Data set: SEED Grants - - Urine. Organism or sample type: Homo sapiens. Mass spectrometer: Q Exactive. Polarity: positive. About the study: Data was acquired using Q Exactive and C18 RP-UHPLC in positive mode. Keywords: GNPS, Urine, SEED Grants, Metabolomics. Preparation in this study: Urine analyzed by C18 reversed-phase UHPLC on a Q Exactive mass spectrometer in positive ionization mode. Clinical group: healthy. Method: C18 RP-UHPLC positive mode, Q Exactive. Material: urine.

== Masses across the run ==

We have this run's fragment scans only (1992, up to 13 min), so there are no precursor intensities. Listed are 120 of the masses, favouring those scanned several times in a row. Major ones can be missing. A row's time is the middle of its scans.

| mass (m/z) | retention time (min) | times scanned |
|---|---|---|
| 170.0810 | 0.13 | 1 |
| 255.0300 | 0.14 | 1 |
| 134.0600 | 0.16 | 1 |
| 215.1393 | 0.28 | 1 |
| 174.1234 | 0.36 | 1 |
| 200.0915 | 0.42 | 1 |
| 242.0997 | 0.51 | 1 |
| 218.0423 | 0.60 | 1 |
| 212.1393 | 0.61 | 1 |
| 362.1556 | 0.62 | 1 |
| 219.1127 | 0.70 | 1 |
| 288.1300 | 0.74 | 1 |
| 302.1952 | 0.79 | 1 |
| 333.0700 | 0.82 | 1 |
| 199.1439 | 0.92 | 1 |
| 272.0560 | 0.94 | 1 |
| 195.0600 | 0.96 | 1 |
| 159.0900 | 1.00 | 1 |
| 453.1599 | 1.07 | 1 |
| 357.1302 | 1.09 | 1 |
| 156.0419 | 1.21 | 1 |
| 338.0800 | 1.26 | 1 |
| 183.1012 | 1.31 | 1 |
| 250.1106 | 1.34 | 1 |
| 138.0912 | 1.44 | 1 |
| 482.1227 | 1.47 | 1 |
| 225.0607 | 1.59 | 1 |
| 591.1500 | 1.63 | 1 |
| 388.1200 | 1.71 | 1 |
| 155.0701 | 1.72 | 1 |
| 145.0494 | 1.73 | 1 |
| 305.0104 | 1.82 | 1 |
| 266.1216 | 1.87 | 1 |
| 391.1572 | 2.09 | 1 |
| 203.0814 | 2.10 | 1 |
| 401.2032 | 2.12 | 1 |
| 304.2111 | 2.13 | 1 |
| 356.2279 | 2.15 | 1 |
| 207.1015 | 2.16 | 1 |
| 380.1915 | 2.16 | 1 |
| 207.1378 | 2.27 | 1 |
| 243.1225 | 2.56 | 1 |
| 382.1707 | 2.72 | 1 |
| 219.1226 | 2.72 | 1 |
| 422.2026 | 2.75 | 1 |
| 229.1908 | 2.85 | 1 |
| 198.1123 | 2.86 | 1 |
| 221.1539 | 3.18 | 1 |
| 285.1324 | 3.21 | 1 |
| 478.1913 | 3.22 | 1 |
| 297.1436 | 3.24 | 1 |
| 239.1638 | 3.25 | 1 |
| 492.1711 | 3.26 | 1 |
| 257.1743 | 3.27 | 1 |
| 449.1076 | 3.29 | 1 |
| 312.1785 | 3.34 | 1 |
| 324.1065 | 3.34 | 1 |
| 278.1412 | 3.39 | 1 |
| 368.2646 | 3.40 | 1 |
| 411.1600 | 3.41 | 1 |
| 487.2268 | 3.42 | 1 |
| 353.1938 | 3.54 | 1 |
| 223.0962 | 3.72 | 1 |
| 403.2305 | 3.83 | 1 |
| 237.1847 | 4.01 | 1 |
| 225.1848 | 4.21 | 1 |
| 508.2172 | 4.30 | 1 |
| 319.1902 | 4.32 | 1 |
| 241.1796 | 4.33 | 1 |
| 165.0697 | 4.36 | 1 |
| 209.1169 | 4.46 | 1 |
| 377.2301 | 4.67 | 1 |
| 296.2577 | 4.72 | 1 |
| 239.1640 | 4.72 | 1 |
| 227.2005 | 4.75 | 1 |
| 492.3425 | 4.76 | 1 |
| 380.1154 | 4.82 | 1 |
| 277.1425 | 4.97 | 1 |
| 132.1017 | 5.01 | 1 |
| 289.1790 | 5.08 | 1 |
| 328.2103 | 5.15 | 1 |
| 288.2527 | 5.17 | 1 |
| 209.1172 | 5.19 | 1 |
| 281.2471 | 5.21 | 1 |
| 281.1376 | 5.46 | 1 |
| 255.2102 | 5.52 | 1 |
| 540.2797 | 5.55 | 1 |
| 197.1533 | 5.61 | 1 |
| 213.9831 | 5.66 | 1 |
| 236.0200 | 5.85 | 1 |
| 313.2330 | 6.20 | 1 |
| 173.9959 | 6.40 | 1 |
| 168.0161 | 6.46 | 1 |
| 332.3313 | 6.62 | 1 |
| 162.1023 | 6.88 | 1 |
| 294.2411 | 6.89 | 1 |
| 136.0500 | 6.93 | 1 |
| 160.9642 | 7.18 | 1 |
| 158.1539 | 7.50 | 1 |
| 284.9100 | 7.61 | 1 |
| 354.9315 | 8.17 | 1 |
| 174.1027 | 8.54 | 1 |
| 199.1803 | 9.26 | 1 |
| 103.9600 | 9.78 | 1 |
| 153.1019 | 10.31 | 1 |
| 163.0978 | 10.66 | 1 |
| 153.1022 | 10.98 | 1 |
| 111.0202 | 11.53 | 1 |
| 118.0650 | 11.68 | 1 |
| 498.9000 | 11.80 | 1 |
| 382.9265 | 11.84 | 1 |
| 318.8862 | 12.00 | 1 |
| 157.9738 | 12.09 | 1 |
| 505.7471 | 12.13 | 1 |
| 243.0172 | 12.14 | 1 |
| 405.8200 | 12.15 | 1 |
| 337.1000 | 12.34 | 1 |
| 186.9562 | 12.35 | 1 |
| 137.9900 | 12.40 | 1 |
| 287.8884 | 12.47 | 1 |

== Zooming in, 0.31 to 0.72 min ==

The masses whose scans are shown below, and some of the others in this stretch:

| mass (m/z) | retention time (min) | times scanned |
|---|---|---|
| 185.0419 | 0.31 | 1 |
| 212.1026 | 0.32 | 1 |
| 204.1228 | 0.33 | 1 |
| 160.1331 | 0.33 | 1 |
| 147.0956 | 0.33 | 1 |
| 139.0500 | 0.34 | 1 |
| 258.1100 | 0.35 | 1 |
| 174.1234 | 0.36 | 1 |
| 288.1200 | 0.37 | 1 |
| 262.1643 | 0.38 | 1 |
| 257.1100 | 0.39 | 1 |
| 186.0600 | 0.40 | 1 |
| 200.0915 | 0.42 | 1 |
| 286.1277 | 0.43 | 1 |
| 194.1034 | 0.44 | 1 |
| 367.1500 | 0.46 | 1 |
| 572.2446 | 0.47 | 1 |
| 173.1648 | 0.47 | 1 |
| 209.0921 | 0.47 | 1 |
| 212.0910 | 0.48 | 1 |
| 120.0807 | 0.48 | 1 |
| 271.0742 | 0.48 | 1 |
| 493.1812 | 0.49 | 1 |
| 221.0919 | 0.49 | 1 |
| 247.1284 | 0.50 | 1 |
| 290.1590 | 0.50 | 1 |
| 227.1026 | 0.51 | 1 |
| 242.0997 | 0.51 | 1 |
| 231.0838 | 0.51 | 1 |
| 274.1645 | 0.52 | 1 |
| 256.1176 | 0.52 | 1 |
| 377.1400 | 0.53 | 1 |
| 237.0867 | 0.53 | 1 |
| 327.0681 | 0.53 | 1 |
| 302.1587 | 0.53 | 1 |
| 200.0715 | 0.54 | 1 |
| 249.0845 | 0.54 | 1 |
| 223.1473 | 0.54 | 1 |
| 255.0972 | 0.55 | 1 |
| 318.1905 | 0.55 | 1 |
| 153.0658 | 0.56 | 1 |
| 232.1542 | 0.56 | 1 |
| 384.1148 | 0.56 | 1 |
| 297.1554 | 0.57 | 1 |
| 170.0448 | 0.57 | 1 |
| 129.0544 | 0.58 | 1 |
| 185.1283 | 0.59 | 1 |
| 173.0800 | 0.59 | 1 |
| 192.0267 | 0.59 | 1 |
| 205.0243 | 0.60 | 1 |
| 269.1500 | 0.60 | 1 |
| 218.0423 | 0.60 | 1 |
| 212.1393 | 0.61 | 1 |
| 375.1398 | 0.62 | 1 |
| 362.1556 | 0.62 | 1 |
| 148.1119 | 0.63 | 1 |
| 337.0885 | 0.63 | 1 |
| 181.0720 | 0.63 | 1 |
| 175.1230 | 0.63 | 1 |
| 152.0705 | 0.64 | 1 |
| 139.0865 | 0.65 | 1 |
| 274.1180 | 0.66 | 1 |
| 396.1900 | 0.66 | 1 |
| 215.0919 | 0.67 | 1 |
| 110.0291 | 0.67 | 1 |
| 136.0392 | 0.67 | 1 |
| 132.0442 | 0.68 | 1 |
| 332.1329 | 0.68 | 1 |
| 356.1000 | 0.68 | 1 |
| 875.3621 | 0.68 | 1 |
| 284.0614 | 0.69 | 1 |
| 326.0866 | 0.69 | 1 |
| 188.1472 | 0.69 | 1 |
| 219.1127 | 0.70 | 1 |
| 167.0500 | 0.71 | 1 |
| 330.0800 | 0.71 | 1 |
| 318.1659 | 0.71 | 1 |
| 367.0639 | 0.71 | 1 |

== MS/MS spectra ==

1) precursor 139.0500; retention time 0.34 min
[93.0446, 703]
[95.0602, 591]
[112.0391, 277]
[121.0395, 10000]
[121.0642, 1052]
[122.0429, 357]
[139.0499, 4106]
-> Mass differences fit H2O to 121.0395. Fragments: 121.0395 C6H5N2O+, 95.0602 C5H7N2+, 93.0446 C5H5N2+. Likely Urocanic acid, O=C(O)C=Cc1cnc[nH]1 (C6H6N2O2, [M+H]+).
Possible structures for C6H6N2O2 [M+H]+ (probability):
Urocanic acid, O=C(O)C=Cc1cnc[nH]1 (0.77)
2-(1H-pyrimidin-6-ylidene)acetic acid, O=C(O)C=C1C=CN=CN1 (0.05)
something else (0.18)

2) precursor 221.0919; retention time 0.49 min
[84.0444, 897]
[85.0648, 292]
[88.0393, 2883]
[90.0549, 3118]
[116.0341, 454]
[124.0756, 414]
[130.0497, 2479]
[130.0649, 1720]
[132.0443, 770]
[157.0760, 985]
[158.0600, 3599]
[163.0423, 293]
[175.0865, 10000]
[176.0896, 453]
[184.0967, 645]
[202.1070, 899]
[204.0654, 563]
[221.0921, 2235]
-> Mass differences fit CH2O2 to 175.0865. Assigned product ions: 175.0865 C10H11N2O+, 158.0600 C10H8NO+, 130.0649 C9H8N+, 130.0497 C5H8NO3+, 90.0549 C3H8NO2+, 88.0393 C3H6NO2+. Tentatively Oxindolylalanine, NC(CC1C(=O)Nc2ccccc21)C(=O)O or a related isomer (C11H12N2O3, [M+H]+).
Possible structures for C11H12N2O3 [M+H]+ (probability):
Oxindolylalanine, NC(CC1C(=O)Nc2ccccc21)C(=O)O (0.39)
something else (0.61)

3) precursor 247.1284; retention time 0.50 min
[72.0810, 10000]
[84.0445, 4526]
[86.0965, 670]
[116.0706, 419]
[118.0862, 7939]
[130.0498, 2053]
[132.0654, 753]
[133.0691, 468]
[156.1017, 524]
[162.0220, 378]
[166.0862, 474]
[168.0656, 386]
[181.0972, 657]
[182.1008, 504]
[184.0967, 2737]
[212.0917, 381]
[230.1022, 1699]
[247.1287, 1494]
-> Mass differences fit NH3 to 230.1022, C5H7NO3 to 118.0862. Fragments: 184.0967 C9H14NO3+, 118.0862 C5H12NO2+, 84.0445 C4H6NO+, 72.0810 C4H10N+. [M+H]+ of C10H18N2O5; best candidate, uncertain: gamma-glutamylvaline, CC(C)C(NC(=O)CCC(N)C(=O)O)C(=O)O. Likely class: Carboxylic acids and derivatives.
Possible structures for C10H18N2O5 [M+H]+ (probability):
gamma-glutamylvaline, CC(C)C(NC(=O)CCC(N)C(=O)O)C(=O)O (0.69)
2-amino-5-[[(1S)-1-carboxybutyl]amino]-5-oxopentanoic acid, CCCC(NC(=O)CCC(N)C(=O)O)C(=O)O (0.04)
something else (0.27)

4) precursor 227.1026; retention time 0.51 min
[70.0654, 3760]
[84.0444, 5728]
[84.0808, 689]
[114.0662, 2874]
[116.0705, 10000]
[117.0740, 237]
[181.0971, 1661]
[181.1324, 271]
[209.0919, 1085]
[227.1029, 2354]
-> Assigned ions: 181.0971 C9H13N2O2+, 116.0705 C5H10NO2+, 84.0444 C4H6NO+, 70.0654 C4H8N+. [M+H]+ of PyroGlu-Pro (C10H14N2O4); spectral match. O=C1CCC(C(=O)N2CCCC2C(=O)O)N1

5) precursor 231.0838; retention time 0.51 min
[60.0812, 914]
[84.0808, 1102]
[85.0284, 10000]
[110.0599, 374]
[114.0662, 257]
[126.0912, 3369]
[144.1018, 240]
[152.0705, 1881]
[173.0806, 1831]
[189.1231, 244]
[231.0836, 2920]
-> By mass alone: 152.0705 C8H10NO2+, 126.0912 C7H12NO+, 84.0808 C5H10N+, 60.0812 C3H10N+. No formula scored well. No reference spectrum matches.

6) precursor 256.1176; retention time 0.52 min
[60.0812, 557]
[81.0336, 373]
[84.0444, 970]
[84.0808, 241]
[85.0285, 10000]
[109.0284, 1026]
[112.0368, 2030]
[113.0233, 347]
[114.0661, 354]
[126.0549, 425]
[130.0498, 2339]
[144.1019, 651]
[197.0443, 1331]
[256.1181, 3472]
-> Mass differences fit C3H9N to 197.0443. Peaks explained: 130.0498 C5H8NO3+, 85.0285 C4H5O2+. [M+H]+ of C12H17NO5; best candidate, uncertain: 2-furoylcarnitine, C[N+](C)(C)CC(CC(=O)[O-])OC(=O)c1ccco1.
Possible structures for C12H17NO5 [M+H]+ (probability):
2-furoylcarnitine, C[N+](C)(C)CC(CC(=O)[O-])OC(=O)c1ccco1 (0.62)
something else (0.38)

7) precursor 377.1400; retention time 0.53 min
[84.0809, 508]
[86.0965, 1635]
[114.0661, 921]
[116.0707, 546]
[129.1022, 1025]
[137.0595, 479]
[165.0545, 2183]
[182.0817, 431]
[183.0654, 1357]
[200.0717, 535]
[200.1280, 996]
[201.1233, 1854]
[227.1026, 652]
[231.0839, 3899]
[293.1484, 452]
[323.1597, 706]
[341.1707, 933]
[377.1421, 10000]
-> By mass alone: 129.1022 C6H13N2O+, 116.0707 C5H10NO2+, 114.0661 C4H8N3O+, 86.0965 C5H12N+, 84.0809 C5H10N+. No formula scored well. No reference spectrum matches.

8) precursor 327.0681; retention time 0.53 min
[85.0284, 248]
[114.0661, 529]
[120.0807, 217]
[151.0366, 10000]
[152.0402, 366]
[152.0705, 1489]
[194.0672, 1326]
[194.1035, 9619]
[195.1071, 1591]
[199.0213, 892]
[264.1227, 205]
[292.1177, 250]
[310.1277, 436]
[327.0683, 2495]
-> Mass differences fit C6H8O6 to 151.0366. Peaks explained: 199.0213 C6H8NaO6+, 151.0366 C6H8NaO3+. C12H16NaO9+; most likely C12H16O9 as [M+Na]+. No structure assigned. Much of the strong signal is not assigned to this ion.

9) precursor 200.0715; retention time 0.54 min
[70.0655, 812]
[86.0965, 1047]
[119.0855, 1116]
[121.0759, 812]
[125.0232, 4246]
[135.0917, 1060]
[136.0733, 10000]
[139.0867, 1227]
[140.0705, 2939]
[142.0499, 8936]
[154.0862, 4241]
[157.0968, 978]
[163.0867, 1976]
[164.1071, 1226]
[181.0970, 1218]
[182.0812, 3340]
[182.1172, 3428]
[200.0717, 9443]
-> Ion formula probably C7H15NNaO2S+. Another ion of the same compound would help confirm this.

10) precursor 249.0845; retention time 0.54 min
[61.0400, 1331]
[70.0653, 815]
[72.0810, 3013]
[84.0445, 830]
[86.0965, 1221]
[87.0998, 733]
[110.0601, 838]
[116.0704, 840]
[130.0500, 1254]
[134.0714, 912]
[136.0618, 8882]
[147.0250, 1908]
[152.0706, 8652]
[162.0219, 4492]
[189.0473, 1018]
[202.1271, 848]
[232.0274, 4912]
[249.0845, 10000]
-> Comes out with scan 4, and together they fit one molecule, C10H14N2O4, as [M+H]+ there and [M+Na]+ here. The ion is then C10H14N2NaO4+.

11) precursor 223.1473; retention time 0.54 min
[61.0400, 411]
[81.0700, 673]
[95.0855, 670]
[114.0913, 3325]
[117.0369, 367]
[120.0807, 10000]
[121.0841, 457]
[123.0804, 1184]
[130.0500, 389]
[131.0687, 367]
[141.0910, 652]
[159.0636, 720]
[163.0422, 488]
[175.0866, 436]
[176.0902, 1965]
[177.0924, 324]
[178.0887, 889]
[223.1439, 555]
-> By mass alone: 95.0855 C7H11+, 81.0700 C6H9+. Formula candidates: C9H23N2O2S+ 0.13. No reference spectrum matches.

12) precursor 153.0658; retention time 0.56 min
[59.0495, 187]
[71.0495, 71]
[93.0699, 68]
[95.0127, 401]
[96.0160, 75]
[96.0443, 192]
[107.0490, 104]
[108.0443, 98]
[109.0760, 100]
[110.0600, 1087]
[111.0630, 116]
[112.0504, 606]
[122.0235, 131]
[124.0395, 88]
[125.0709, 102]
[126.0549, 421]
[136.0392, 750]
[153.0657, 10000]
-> Mass differences fit NH3 to 136.0392, HCN to 126.0549, CH5N to 122.0235, HNCO to 110.0600. Fragment formulas: 136.0392 C7H6NO2+, 126.0549 C6H8NO2+, 110.0600 C6H8NO+, 96.0443 C5H6NO+, 95.0127 C5H3O2+, 59.0495 C3H7O+. [M+H]+ of C7H8N2O2; best candidate, uncertain: N1-Methyl-2-pyridone-5-carboxamide, Cn1cc(C(N)=O)ccc1=O.
Possible structures for C7H8N2O2 [M+H]+ (probability):
N1-Methyl-2-pyridone-5-carboxamide, Cn1cc(C(N)=O)ccc1=O (0.59)
something else (0.41)

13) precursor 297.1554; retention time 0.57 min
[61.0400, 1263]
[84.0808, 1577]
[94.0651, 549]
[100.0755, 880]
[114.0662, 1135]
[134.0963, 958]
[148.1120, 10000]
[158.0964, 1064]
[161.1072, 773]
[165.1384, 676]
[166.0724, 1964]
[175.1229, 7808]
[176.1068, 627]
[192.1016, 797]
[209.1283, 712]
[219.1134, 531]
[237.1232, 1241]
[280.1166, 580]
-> Ion formula probably C13H21N4O4+. Another ion of the same compound would help confirm this.

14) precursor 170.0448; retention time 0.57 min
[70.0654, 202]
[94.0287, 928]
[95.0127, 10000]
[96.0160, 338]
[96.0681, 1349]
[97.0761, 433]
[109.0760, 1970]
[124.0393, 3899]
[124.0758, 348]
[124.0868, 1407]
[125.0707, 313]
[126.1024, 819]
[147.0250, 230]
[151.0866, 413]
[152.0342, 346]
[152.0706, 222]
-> Mass differences fit CH2O2 to 124.0393, C2H5NO2 to 95.0127. [M+H]+ of C7H7NO4; best candidate, uncertain: N-(2-furoyl)glycine, O=C(O)CNC(=O)c1ccco1. This scan alone may not settle the call.
Possible structures for C7H7NO4 [M+H]+ (probability):
N-(2-furoyl)glycine, O=C(O)CNC(=O)c1ccco1 (0.55)
something else (0.45)

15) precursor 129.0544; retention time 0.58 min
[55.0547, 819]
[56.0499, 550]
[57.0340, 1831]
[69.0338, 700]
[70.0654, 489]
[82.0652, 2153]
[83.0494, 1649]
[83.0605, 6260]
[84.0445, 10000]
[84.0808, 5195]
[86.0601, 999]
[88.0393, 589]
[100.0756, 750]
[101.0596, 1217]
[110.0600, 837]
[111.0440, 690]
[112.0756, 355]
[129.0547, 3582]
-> Mass differences fit CO to 101.0596, CH2O2 to 83.0494. By mass alone: 101.0596 C5H9O2+, 84.0445 C4H6NO+, 83.0605 C4H7N2+, 83.0494 C5H7O+, 57.0340 C3H5O+. No formula scored well. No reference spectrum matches.

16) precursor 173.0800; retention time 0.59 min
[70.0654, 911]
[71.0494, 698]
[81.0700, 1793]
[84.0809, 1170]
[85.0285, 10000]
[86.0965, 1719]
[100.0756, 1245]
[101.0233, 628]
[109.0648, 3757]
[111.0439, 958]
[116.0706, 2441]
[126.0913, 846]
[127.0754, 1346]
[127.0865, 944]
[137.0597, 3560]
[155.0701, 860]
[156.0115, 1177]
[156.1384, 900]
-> Mass differences fit 2 H2O to 137.0597, CH2O2 to 127.0754, CH2O2 + H2O to 109.0648. By mass alone: 127.0754 C7H11O2+, 116.0706 C5H10NO2+, 109.0648 C7H9O+, 85.0285 C4H5O2+, 81.0700 C6H9+. No formula scored well. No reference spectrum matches.

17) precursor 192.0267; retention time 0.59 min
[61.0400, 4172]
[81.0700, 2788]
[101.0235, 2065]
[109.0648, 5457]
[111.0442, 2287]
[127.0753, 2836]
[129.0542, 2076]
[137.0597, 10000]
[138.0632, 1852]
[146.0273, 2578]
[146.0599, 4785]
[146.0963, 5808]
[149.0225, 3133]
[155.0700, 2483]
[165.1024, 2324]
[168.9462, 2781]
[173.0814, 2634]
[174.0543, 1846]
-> Appears at about the same time as scan 14, and the two masses fit one molecule, C7H7NO4, as [M+H]+ there and [M+Na]+ here. The ion is then C7H7NNaO4+.

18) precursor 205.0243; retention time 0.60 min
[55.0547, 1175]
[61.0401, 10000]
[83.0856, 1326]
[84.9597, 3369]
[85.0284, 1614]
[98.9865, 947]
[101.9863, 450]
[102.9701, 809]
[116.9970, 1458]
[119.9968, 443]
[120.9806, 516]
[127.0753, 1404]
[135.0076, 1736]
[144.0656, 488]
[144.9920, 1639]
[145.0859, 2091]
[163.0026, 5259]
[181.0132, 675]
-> Reads as calcium adduct ion (CaC3H9N4O4+).

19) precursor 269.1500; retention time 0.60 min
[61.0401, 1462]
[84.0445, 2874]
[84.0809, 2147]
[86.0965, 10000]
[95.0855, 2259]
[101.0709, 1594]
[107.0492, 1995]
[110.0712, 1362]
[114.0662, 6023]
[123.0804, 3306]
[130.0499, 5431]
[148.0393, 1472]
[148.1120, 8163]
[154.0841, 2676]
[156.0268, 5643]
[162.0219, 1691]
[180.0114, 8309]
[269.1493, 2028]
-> Assigned product ions: 148.1120 C10H14N+, 130.0499 C5H8NO3+, 123.0804 C8H11O+, 95.0855 C7H11+, 86.0965 C5H12N+, 84.0445 C4H6NO+. Ion formula probably C13H21N2O4+.

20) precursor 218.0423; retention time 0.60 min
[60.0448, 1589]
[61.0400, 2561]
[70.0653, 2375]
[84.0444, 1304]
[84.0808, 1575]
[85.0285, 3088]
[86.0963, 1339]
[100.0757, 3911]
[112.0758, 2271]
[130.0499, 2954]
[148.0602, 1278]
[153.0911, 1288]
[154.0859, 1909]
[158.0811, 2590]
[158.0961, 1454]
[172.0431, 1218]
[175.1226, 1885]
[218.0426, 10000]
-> Ion formula C9H9NNaO4+; adduct and structure open. Another ion of the same compound would help confirm this.

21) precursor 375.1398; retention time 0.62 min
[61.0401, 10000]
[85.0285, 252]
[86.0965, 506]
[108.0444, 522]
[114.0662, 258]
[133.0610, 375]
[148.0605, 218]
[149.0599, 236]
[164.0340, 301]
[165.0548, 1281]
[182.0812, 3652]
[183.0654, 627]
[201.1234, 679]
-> Formula candidates: C15H23N2O9+ 0.57. Top candidate: [M+H]+ of C15H22N2O9. Assuming C15H23N2O9+: peaks explained: 201.1234 C9H17N2O3+, 182.0812 C9H12NO3+, 165.0548 C9H9O3+. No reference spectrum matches.

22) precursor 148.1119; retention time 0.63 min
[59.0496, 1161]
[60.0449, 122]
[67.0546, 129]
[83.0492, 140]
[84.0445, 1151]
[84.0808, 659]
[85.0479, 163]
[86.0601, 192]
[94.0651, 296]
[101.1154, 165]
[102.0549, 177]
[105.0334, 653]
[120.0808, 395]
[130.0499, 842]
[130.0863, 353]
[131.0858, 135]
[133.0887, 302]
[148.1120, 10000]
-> Mass differences fit NH3 to 131.0858, C2H4 to 120.0808. Ion formula C10H14N+; adduct and structure open. Possibly formed in the source.

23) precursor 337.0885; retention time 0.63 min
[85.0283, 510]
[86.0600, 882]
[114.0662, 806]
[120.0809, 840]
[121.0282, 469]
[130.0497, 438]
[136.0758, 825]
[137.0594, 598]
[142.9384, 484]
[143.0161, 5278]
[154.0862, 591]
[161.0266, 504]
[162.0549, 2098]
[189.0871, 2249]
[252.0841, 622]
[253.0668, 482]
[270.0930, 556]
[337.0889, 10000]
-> By mass alone: 136.0758 C8H10NO+, 120.0809 C8H10N+, 114.0662 C4H8N3O+, 86.0600 C4H8NO+, 85.0283 C4H5O2+. Formula candidates: C12H21N2O5S2+ 0.11. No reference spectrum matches.

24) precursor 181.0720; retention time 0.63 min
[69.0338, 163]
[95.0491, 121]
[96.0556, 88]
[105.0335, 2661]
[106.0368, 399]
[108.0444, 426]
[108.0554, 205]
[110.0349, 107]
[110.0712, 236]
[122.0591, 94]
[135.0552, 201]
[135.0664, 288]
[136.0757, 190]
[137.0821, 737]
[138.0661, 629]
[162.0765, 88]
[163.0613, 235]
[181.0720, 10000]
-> Mass differences fit HNCO to 138.0661, CO2 to 137.0821, CH2O2 to 135.0664. Fragments: 138.0661 C6H8N3O+, 137.0821 C6H9N4+. Ion formula C7H9N4O2+; adduct and structure open.

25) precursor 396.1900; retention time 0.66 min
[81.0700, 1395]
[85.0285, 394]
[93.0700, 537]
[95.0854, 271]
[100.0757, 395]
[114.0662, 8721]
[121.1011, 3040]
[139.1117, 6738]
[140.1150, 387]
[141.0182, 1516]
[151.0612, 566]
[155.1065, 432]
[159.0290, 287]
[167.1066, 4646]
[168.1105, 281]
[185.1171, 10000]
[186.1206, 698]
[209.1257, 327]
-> By mass alone: 151.0612 C6H7N4O+, 139.1117 C9H15O+, 121.1011 C9H13+, 114.0662 C4H8N3O+, 81.0700 C6H9+. No formula scored well. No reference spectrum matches.

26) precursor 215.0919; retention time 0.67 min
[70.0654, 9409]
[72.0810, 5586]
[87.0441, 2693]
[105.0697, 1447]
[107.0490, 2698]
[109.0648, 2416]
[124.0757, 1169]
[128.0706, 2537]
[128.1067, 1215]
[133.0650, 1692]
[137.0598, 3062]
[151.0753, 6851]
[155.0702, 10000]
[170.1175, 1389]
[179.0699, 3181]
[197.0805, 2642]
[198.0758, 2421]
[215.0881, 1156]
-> Mass differences fit H2O to 197.0805, 2 H2O to 179.0699, C2H4O2 to 155.0702, CH2O2 + H2O to 151.0753. By mass alone: 155.0702 C8H11O3+, 107.0490 C7H7O+, 87.0441 C4H7O2+, 72.0810 C4H10N+, 70.0654 C4H8N+. No formula scored well. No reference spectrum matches.

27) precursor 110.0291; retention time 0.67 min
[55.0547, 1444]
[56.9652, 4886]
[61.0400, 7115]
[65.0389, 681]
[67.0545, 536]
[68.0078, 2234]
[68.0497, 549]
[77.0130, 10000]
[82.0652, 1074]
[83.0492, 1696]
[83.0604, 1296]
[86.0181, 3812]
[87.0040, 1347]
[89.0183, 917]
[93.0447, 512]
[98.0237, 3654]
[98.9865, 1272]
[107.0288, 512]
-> No formula scored well. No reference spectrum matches.

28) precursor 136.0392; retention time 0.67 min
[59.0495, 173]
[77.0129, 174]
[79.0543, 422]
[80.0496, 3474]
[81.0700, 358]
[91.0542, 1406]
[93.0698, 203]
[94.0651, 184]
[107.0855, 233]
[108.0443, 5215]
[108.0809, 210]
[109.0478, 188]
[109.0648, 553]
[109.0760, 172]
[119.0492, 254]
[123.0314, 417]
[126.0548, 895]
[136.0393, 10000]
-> Mass differences fit CO to 108.0443. Assigned product ions: 108.0443 C6H6NO+, 80.0496 C5H6N+. [M+H-H2O]+ of C7H7NO3; best candidate, uncertain: 5-Aminosalicylic acid, Nc1ccc(O)c(C(=O)O)c1.
Possible structures for C7H7NO3 [M+H-H2O]+ (probability):
5-Aminosalicylic acid, Nc1ccc(O)c(C(=O)O)c1 (0.65)
3-Hydroxyanthranilic acid, Nc1c(O)cccc1C(=O)O (0.06)
3-aminosalicylic acid, Nc1cccc(C(=O)O)c1O (0.04)
something else (0.25)

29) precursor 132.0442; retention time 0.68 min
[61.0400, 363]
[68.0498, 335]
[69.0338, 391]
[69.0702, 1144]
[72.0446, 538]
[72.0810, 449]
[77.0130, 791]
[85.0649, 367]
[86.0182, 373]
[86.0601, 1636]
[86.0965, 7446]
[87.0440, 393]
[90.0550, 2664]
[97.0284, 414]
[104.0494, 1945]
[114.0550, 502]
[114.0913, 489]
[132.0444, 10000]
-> Mass differences fit CO to 104.0494. Ion formula C8H6NO+; adduct and structure open. Another ion of the same compound would help confirm this.

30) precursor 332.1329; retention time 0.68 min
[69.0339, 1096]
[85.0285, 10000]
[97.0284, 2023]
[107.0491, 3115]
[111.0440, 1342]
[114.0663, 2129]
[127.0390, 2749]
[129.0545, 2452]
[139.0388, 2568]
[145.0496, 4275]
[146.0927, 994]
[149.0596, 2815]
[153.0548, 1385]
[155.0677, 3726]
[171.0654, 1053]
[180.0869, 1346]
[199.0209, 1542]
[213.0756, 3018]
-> Mass differences fit C8H13NO5 to 129.0545. Peaks explained: 145.0496 C6H9O4+, 107.0491 C7H7O+, 85.0285 C4H5O2+. Tentatively O=C(O)Cc1ccc(OC2OC(CO)C(O)C(O)C2O)cc1 or a related isomer (C14H18O8, [M+NH4]+).
Possible structures for C14H18O8 [M+NH4]+ (probability):
O=C(O)Cc1ccc(OC2OC(CO)C(O)C(O)C2O)cc1 (0.10)
something else (0.90)

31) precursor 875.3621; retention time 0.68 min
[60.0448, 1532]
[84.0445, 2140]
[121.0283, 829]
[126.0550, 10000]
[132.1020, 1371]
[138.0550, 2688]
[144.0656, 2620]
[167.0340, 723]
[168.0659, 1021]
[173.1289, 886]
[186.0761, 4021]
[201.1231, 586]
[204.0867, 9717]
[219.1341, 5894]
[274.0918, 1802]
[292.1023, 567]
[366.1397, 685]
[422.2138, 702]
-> Assigned ions: 219.1341 C9H19N2O4+, 204.0867 C8H14NO5+, 186.0761 C8H12NO4+, 126.0550 C6H8NO2+. Ion formula probably C34H59N4O22+.

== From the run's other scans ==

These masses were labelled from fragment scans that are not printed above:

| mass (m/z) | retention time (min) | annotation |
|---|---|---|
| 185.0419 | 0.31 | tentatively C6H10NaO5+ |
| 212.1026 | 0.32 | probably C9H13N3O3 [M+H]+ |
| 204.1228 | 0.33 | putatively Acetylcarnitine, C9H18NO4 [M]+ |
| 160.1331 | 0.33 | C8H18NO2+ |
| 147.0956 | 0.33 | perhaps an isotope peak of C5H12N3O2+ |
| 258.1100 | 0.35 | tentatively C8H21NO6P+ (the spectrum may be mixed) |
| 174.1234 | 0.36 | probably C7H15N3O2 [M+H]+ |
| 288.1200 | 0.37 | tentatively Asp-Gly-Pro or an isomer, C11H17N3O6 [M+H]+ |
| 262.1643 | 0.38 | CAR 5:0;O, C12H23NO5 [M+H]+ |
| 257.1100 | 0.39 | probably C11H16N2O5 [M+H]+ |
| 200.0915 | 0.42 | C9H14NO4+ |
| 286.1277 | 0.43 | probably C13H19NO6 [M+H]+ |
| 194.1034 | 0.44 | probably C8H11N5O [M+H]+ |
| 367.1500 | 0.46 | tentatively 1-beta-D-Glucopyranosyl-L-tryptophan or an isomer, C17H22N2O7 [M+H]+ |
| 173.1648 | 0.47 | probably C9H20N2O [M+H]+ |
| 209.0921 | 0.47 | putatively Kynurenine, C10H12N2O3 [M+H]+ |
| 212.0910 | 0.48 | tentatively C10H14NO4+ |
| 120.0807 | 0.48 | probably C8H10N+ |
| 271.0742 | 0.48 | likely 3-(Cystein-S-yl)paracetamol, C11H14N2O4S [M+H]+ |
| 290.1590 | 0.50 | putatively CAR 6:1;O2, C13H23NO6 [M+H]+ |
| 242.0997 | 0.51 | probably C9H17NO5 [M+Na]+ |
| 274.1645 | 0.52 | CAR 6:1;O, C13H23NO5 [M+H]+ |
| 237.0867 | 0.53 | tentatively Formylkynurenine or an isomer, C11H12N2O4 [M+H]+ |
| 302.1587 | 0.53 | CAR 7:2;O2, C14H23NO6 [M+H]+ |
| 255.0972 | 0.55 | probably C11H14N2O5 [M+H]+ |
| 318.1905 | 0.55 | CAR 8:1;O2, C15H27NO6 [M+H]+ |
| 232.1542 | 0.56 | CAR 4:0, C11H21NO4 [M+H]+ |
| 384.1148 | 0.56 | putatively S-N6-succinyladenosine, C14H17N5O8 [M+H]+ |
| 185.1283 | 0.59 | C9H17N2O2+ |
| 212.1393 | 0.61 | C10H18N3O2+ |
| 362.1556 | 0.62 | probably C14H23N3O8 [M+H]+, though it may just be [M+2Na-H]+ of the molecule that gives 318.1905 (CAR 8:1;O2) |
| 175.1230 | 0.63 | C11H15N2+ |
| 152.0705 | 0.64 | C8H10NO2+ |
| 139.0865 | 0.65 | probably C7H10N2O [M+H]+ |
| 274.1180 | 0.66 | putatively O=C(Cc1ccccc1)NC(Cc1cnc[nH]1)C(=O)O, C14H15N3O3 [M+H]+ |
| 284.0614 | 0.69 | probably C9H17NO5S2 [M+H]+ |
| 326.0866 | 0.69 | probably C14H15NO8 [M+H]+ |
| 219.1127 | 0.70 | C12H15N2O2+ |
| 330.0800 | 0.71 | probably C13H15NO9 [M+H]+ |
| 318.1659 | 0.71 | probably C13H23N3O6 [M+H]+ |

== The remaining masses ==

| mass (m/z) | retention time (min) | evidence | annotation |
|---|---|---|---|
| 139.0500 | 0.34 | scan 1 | likely Urocanic acid, C6H6N2O2 [M+H]+ |
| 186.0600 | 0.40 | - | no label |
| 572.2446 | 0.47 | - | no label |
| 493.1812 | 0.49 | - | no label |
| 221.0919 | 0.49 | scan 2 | tentatively Oxindolylalanine or an isomer, C11H12N2O3 [M+H]+ |
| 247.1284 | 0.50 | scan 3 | tentatively gamma-glutamylvaline, C10H18N2O5 [M+H]+ |
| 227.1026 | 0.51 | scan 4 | putatively PyroGlu-Pro, C10H14N2O4 [M+H]+ |
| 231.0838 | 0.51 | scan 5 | no label |
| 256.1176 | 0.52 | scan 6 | tentatively 2-furoylcarnitine, C12H17NO5 [M+H]+ |
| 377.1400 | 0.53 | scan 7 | no label |
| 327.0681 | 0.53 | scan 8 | probably C12H16O9 [M+Na]+ (the spectrum may be mixed) |
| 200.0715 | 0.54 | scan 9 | tentatively C7H15NNaO2S+ |
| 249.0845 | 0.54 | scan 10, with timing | probably [M+Na]+ of the molecule that gives 227.1026 (putatively PyroGlu-Pro) |
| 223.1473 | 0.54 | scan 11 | no label |
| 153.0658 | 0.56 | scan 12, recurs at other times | tentatively N1-Methyl-2-pyridone-5-carboxamide, C7H8N2O2 [M+H]+ (perhaps background, or a peak's tail) |
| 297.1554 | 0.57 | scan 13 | tentatively C13H21N4O4+ |
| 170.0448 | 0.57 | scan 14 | tentatively N-(2-furoyl)glycine, C7H7NO4 [M+H]+ |
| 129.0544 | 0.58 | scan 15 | no label |
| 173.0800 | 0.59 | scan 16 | no label |
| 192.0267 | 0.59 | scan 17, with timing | probably [M+Na]+ of the molecule that gives 170.0448 (tentatively N-(2-furoyl)glycine) |
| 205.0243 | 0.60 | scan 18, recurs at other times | probably a calcium adduct ion (perhaps background, or a peak's tail) |
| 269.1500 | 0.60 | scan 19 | tentatively C13H21N2O4+ |
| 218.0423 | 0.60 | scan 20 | probably C9H9NNaO4+ |
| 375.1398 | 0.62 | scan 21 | no label |
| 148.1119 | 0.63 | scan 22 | probably C10H14N+ |
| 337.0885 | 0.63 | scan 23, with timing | probably [M+Na]+ of the molecule that gives 332.1329 (tentatively O=C(O)Cc1ccc(OC2OC(CO)C(O)C(O)C2O)cc1 or an isomer) |
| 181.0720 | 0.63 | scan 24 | probably C7H9N4O2+ |
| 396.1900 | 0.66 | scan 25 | no label |
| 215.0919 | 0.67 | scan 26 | no label |
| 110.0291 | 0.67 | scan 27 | no label |
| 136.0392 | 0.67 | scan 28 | tentatively 5-Aminosalicylic acid, C7H7NO3 [M+H-H2O]+ |
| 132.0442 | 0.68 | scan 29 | probably C8H6NO+ |
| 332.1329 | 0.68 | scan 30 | tentatively O=C(O)Cc1ccc(OC2OC(CO)C(O)C(O)C2O)cc1 or an isomer, C14H18O8 [M+NH4]+ |
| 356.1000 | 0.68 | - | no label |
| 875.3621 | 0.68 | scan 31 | tentatively C34H59N4O22+ |
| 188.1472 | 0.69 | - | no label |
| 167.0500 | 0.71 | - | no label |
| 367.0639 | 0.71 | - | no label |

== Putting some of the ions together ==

- At 0.51 min, 2 masses probably come from one molecule, putatively PyroGlu-Pro (C10H14N2O4): 227.1026 [M+H]+ and 249.0845 [M+Na]+.
- At 0.57 min, 2 masses probably come from one molecule, tentatively N-(2-furoyl)glycine (C7H7NO4): 170.0448 [M+H]+ and 192.0267 [M+Na]+.
- At 0.68 min, 2 masses probably come from one molecule, tentatively O=C(O)Cc1ccc(OC2OC(CO)C(O)C(O)C2O)cc1 or an isomer (C14H18O8): 332.1329 [M+NH4]+ and 337.0885 [M+Na]+.